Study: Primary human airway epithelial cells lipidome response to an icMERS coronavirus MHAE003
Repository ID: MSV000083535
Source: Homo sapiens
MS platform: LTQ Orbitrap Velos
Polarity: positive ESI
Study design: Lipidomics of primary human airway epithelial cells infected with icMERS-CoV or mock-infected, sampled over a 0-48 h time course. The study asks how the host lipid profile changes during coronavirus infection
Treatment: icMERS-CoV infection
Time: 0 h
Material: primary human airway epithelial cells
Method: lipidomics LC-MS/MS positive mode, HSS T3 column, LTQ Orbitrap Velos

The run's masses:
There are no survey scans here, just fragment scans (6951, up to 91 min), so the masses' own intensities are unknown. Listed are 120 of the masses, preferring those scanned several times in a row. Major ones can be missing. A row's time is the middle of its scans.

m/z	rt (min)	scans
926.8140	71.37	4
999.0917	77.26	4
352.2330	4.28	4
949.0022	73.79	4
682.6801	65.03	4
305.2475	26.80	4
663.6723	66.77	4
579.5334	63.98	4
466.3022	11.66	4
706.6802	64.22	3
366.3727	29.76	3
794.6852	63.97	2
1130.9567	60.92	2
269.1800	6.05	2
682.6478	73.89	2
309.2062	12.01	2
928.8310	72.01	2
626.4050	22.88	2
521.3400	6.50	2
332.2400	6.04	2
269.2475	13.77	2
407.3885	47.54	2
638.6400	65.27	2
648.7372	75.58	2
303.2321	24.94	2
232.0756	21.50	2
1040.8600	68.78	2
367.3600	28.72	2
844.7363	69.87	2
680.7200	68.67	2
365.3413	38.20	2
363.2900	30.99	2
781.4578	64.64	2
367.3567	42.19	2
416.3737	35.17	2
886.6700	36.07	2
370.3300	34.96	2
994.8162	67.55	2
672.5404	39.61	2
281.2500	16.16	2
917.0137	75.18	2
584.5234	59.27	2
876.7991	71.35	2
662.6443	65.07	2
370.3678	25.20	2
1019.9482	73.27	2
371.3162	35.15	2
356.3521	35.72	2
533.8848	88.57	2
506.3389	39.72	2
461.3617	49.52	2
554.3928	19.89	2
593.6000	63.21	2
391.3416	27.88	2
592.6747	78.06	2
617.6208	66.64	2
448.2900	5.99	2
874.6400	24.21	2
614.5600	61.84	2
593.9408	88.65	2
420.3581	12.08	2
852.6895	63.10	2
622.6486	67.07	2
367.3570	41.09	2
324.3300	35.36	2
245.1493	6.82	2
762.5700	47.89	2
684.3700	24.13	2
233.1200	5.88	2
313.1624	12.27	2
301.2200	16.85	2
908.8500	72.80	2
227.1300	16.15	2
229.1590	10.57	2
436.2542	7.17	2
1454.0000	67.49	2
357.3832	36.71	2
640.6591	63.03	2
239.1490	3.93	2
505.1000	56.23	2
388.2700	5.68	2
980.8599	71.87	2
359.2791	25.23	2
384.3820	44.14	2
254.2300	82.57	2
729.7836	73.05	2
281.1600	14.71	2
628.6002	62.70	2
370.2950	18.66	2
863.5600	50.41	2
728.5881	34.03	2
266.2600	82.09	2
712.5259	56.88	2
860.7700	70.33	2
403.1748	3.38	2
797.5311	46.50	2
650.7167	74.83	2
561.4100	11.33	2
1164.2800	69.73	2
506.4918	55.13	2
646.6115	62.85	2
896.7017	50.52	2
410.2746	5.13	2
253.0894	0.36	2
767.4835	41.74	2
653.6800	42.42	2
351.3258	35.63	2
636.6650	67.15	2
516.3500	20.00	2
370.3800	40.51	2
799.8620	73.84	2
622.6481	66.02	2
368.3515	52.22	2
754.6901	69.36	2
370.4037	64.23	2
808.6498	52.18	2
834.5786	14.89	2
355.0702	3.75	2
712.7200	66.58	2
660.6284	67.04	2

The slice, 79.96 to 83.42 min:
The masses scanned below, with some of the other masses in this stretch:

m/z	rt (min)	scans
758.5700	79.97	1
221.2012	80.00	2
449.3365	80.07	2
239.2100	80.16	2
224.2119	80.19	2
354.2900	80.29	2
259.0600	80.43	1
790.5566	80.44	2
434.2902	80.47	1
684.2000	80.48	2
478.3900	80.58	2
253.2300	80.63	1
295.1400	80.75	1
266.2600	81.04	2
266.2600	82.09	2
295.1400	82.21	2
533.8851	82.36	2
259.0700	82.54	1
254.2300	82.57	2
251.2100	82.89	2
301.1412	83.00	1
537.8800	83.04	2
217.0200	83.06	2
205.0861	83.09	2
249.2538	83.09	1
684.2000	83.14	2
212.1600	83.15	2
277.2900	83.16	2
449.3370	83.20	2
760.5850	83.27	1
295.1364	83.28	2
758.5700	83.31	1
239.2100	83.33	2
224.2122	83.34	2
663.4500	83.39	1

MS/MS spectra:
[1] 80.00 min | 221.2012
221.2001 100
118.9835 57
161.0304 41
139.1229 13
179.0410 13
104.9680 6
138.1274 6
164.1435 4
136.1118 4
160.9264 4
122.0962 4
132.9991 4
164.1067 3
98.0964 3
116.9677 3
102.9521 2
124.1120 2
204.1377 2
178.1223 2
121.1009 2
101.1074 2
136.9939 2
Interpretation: Ion formula probably C14H25N2+. Another ion of the same compound would help confirm this.

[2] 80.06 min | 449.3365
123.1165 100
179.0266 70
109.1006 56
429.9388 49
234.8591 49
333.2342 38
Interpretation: Ion formula probably C26H45N2O4+. A better scan would help confirm this. (p = 0.76).
Peak formulas, by exact mass:
333.2342 C23H29N2+
123.1165 C9H15+
109.1006 C8H13+

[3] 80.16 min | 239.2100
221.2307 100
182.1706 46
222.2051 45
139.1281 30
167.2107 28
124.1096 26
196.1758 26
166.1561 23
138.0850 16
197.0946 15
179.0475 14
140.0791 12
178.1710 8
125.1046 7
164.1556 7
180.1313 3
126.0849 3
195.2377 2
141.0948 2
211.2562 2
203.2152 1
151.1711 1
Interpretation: The ion is C14H27N2O+. A better scan would help confirm this. Some main peaks are unassigned, so the spectrum may be mixed.

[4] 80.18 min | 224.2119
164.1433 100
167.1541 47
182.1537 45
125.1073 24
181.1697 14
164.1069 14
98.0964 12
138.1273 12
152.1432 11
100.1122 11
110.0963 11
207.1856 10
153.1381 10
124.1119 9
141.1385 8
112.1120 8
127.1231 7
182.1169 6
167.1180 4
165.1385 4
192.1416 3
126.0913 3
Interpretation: Ion C13H26N3+, likely [M+H]+ of C13H25N3; structure open. (p = 0.87).
Peak formulas, by exact mass:
207.1856 C13H23N2+ (loss of NH3)
181.1697 C11H21N2+ (loss of C2H5N)
167.1541 C10H19N2+ (loss of C3H7N)
164.1433 C11H18N+ (loss of C2H8N2)
153.1381 C9H17N2+ (loss of C4H9N)
152.1432 C10H18N+ (loss of C3H8N2)
141.1385 C8H17N2+ (loss of C5H9N)
138.1273 C9H16N+ (loss of C4H10N2)
127.1231 C7H15N2+ (loss of C6H11N)
125.1073 C7H13N2+ (loss of C6H13N)
124.1119 C8H14N+
112.1120 C7H14N+
110.0963 C7H12N+
100.1122 C6H14N+
98.0964 C6H12N+
Possible structures for C13H25N3 [M+H]+ (probability):
CC(C)C1N2CC3(C)CN1CC(C)(C2)C3N (0.11)
other (0.89)

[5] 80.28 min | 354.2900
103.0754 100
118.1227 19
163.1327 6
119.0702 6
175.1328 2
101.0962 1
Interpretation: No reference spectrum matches. No confident formula. Fragments with one fitting formula: 119.0702 C5H11O3+, 118.1227 C6H16NO+.

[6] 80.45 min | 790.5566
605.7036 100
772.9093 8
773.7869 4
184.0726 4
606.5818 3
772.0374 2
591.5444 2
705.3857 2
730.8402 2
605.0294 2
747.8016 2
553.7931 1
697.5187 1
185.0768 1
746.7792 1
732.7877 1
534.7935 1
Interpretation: Ion formula probably C42H81NO10P+. Some main peaks are unassigned, so the spectrum may be mixed.

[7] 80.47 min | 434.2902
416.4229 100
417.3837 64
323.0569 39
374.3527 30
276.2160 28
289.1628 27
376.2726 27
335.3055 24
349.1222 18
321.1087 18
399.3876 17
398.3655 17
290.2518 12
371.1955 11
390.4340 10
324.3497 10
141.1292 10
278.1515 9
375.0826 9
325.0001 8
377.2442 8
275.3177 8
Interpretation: Ion formula probably C25H40NO5+. Some main peaks are unassigned, so the spectrum may be mixed.

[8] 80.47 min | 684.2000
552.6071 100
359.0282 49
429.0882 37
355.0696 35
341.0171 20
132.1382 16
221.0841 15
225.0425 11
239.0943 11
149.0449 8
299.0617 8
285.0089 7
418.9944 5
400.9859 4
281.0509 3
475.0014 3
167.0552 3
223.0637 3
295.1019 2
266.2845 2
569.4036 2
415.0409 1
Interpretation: Reads as siloxane background ion. (p = 0.95)

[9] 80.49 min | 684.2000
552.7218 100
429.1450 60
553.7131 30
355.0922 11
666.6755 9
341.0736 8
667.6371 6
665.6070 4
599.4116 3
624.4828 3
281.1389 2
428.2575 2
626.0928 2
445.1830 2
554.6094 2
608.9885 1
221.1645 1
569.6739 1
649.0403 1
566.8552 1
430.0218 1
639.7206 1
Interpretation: Reads as siloxane background ion. A better scan would help confirm this. (p = 0.93)

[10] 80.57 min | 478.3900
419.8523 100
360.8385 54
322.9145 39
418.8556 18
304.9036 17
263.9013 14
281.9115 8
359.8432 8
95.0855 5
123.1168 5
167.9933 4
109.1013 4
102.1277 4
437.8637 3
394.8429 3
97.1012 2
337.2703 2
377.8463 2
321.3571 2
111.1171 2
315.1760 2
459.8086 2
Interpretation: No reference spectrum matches. No confident formula. Fragments with one fitting formula: 123.1168 C9H15+, 95.0855 C7H11+.

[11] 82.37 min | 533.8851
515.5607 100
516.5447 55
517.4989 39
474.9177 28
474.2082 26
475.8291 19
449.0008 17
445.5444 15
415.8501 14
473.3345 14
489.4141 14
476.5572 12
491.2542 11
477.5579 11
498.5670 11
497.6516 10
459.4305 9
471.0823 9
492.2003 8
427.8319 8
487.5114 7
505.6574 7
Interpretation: Reads as inorganic or metal-containing ion. A better scan would help confirm this. (p = 0.78)

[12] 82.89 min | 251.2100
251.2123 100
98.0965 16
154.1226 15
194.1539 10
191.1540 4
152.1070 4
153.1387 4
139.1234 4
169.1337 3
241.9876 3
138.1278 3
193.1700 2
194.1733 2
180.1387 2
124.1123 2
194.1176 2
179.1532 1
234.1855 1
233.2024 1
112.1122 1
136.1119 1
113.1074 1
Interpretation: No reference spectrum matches. Ranked ion formulas (unconfirmed): C15H27N2O+ 0.83. If right, neutral C15H26N2O, [M+H]+. Under C15H27N2O+: fragments: 234.1855 C15H24NO+, 233.2024 C15H25N2+, 194.1539 C12H20NO+, 193.1700 C12H21N2+, 191.1540 C12H19N2+, 180.1387 C11H18NO+, 179.1532 C11H19N2+, 169.1337 C9H17N2O+, 154.1226 C9H16NO+, 153.1387 C9H17N2+, 152.1070 C9H14NO+, 139.1234 C8H15N2+, 138.1278 C9H16N+, 136.1119 C9H14N+, 124.1123 C8H14N+, 113.1074 C6H13N2+, 112.1122 C7H14N+, 98.0965 C6H12N+.

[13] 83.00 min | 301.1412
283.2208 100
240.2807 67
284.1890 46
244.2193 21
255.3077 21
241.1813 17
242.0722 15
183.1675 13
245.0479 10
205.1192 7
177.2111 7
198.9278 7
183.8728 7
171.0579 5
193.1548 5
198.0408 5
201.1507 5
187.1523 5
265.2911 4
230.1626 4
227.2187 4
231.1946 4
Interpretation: Ion formula probably C16H22NaO4+. Another ion of the same compound would help confirm this.

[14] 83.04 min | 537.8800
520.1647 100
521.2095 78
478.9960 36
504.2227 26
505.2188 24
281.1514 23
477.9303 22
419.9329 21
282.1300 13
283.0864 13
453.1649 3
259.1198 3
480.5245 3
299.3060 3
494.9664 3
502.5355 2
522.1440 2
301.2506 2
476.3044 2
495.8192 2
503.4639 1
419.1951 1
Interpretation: Reads as inorganic or metal-containing ion. A better scan would help confirm this. (p = 0.78)

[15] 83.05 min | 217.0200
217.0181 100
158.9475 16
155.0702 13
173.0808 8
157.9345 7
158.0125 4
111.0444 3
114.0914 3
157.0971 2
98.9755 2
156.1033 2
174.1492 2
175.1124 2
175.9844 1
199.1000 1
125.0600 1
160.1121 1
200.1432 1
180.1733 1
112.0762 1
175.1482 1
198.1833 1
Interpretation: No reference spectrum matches. No confident formula.

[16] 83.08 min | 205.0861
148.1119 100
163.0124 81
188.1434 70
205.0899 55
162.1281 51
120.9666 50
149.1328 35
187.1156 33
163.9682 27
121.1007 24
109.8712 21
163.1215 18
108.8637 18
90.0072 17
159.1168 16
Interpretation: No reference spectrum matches. No confident formula.

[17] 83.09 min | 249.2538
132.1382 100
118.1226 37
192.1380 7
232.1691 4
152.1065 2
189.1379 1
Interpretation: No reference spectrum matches. No confident formula. Fragments with one fitting formula: 132.1382 C7H18NO+, 118.1226 C6H16NO+.

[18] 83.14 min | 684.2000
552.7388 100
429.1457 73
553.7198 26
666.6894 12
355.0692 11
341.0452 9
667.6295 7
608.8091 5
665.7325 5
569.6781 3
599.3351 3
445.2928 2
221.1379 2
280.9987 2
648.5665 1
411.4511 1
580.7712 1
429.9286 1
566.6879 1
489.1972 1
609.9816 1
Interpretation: Reads as siloxane background ion. A better scan would help confirm this. (p = 0.93)

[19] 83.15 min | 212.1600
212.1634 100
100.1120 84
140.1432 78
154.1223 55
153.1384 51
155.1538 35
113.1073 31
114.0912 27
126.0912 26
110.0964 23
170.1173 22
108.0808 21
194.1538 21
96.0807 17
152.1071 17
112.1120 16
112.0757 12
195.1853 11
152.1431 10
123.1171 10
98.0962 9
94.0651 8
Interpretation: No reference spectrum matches. No confident formula.

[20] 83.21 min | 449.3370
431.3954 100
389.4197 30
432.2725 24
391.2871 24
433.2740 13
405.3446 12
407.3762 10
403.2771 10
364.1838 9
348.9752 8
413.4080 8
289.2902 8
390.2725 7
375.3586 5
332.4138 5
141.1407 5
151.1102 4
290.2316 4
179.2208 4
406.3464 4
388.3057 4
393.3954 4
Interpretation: Ion formula probably C26H45N2O4+. A better scan would help confirm this. Some main peaks are unassigned, so the spectrum may be mixed.

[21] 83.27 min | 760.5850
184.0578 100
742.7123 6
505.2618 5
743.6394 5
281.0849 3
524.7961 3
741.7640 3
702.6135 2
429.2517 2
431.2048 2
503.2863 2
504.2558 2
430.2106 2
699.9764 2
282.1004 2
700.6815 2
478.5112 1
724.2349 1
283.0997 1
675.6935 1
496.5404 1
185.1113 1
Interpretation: Ion formula probably C42H83NO8P+.

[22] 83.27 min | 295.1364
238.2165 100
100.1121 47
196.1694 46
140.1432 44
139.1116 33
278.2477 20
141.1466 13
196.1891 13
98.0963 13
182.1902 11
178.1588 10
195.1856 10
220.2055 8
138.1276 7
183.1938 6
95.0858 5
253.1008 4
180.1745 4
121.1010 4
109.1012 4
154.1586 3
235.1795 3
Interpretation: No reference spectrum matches. No confident formula. Fragments with one fitting formula: 100.1121 C6H14N+, 98.0963 C6H12N+, 95.0858 C7H11+.

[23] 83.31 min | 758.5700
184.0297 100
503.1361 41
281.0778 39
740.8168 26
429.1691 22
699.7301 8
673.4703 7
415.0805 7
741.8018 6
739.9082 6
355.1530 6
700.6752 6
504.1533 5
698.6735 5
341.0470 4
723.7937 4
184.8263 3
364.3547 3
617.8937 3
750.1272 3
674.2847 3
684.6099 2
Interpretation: A weak lead: PC 34:2, C42H80NO8P, [M+H]+. (p = 0.56).
Peak formulas, by exact mass:
281.0778 C10H18O7P+

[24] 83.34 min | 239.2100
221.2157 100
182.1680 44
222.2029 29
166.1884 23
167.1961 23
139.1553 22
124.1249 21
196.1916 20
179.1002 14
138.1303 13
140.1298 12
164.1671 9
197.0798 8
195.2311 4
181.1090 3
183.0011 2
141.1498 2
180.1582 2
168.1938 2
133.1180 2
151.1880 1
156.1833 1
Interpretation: The ion is C14H27N2O+. A better scan would help confirm this. Some main peaks are unassigned, so the spectrum may be mixed.

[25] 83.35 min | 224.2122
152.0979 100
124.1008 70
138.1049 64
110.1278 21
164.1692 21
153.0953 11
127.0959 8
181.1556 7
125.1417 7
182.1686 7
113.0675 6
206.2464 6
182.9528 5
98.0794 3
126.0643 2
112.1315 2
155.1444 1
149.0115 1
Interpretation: The ion is C13H26N3+. A better scan would help confirm this. Some main peaks are unassigned, so the spectrum may be mixed.

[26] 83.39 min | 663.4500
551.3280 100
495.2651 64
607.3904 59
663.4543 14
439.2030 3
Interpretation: [M+H]+ of C42H63O4P, probably Tris(2,4-di-tert-butylphenyl)phosphate, CC(C)(C)c1ccc(OP(=O)(Oc2ccc(C(C)(C)C)cc2C(C)(C)C)Oc2ccc(C(C)(C)C)cc2C(C)(C)C)c(C(C)(C)C)c1. (p = 0.80). Class: Organic phosphoric acids and derivatives.
Peak formulas, by exact mass:
663.4543 C42H64O4P+ (precursor)
607.3904 C38H56O4P+ (loss of C4H8)
551.3280 C34H48O4P+
495.2651 C30H40O4P+
Possible structures for C42H63O4P [M+H]+ (probability):
Tris(2,4-di-tert-butylphenyl)phosphate, CC(C)(C)c1ccc(OP(=O)(Oc2ccc(C(C)(C)C)cc2C(C)(C)C)Oc2ccc(C(C)(C)C)cc2C(C)(C)C)c(C(C)(C)C)c1 (0.80)
tris(3,5-ditert-butylphenyl) phosphate, CC(C)(C)c1cc(OP(=O)(Oc2cc(C(C)(C)C)cc(C(C)(C)C)c2)Oc2cc(C(C)(C)C)cc(C(C)(C)C)c2)cc(C(C)(C)C)c1 (0.04)
other (0.16)

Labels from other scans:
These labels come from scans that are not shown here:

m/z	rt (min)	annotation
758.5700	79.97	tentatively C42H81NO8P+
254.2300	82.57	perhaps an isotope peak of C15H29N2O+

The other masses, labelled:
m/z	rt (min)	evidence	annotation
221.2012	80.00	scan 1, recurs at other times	tentatively C14H25N2+ (perhaps background, or a peak's tail)
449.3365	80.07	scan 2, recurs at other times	tentatively C26H45N2O4+ (perhaps background, or a peak's tail)
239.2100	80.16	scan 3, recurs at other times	probably C14H27N2O+ (the spectrum may be mixed) (perhaps background, or a peak's tail)
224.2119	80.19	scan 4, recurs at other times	probably C13H25N3 [M+H]+ (perhaps background, or a peak's tail)
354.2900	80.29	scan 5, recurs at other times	no label (perhaps background, or a peak's tail)
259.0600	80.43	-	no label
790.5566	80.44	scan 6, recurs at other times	tentatively C42H81NO10P+ (the spectrum may be mixed) (perhaps background, or a peak's tail)
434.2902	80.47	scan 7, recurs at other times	tentatively C25H40NO5+ (the spectrum may be mixed) (perhaps background, or a peak's tail)
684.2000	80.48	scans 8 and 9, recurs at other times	probably a siloxane background ion (perhaps background, or a peak's tail)
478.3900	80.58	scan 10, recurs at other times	no label (perhaps background, or a peak's tail)
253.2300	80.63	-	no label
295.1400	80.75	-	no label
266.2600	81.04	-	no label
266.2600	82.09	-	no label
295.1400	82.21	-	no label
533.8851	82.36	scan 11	probably an inorganic or metal-containing ion
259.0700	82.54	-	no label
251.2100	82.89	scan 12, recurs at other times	no label (perhaps background, or a peak's tail)
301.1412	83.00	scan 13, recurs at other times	tentatively C16H22NaO4+ (perhaps background, or a peak's tail)
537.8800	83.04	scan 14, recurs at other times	probably an inorganic or metal-containing ion (perhaps background, or a peak's tail)
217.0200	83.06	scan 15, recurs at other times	no label (perhaps background, or a peak's tail)
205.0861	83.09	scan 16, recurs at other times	no label (perhaps background, or a peak's tail)
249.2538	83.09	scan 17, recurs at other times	no label (perhaps background, or a peak's tail)
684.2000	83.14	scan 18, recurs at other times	probably a siloxane background ion (perhaps background, or a peak's tail)
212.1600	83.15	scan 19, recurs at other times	no label (perhaps background, or a peak's tail)
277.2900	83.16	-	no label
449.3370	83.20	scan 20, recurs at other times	tentatively C26H45N2O4+ (the spectrum may be mixed) (perhaps background, or a peak's tail)
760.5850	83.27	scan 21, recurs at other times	tentatively C42H83NO8P+ (perhaps background, or a peak's tail)
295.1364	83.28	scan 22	no label
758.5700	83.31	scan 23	tentatively PC 34:2, C42H80NO8P [M+H]+
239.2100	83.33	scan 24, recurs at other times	probably C14H27N2O+ (the spectrum may be mixed) (perhaps background, or a peak's tail)
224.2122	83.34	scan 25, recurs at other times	probably C13H26N3+ (the spectrum may be mixed) (perhaps background, or a peak's tail)
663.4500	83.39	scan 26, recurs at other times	likely Tris(2,4-di-tert-butylphenyl)phosphate, C42H63O4P [M+H]+, usually a lab contaminant (perhaps background, or a peak's tail)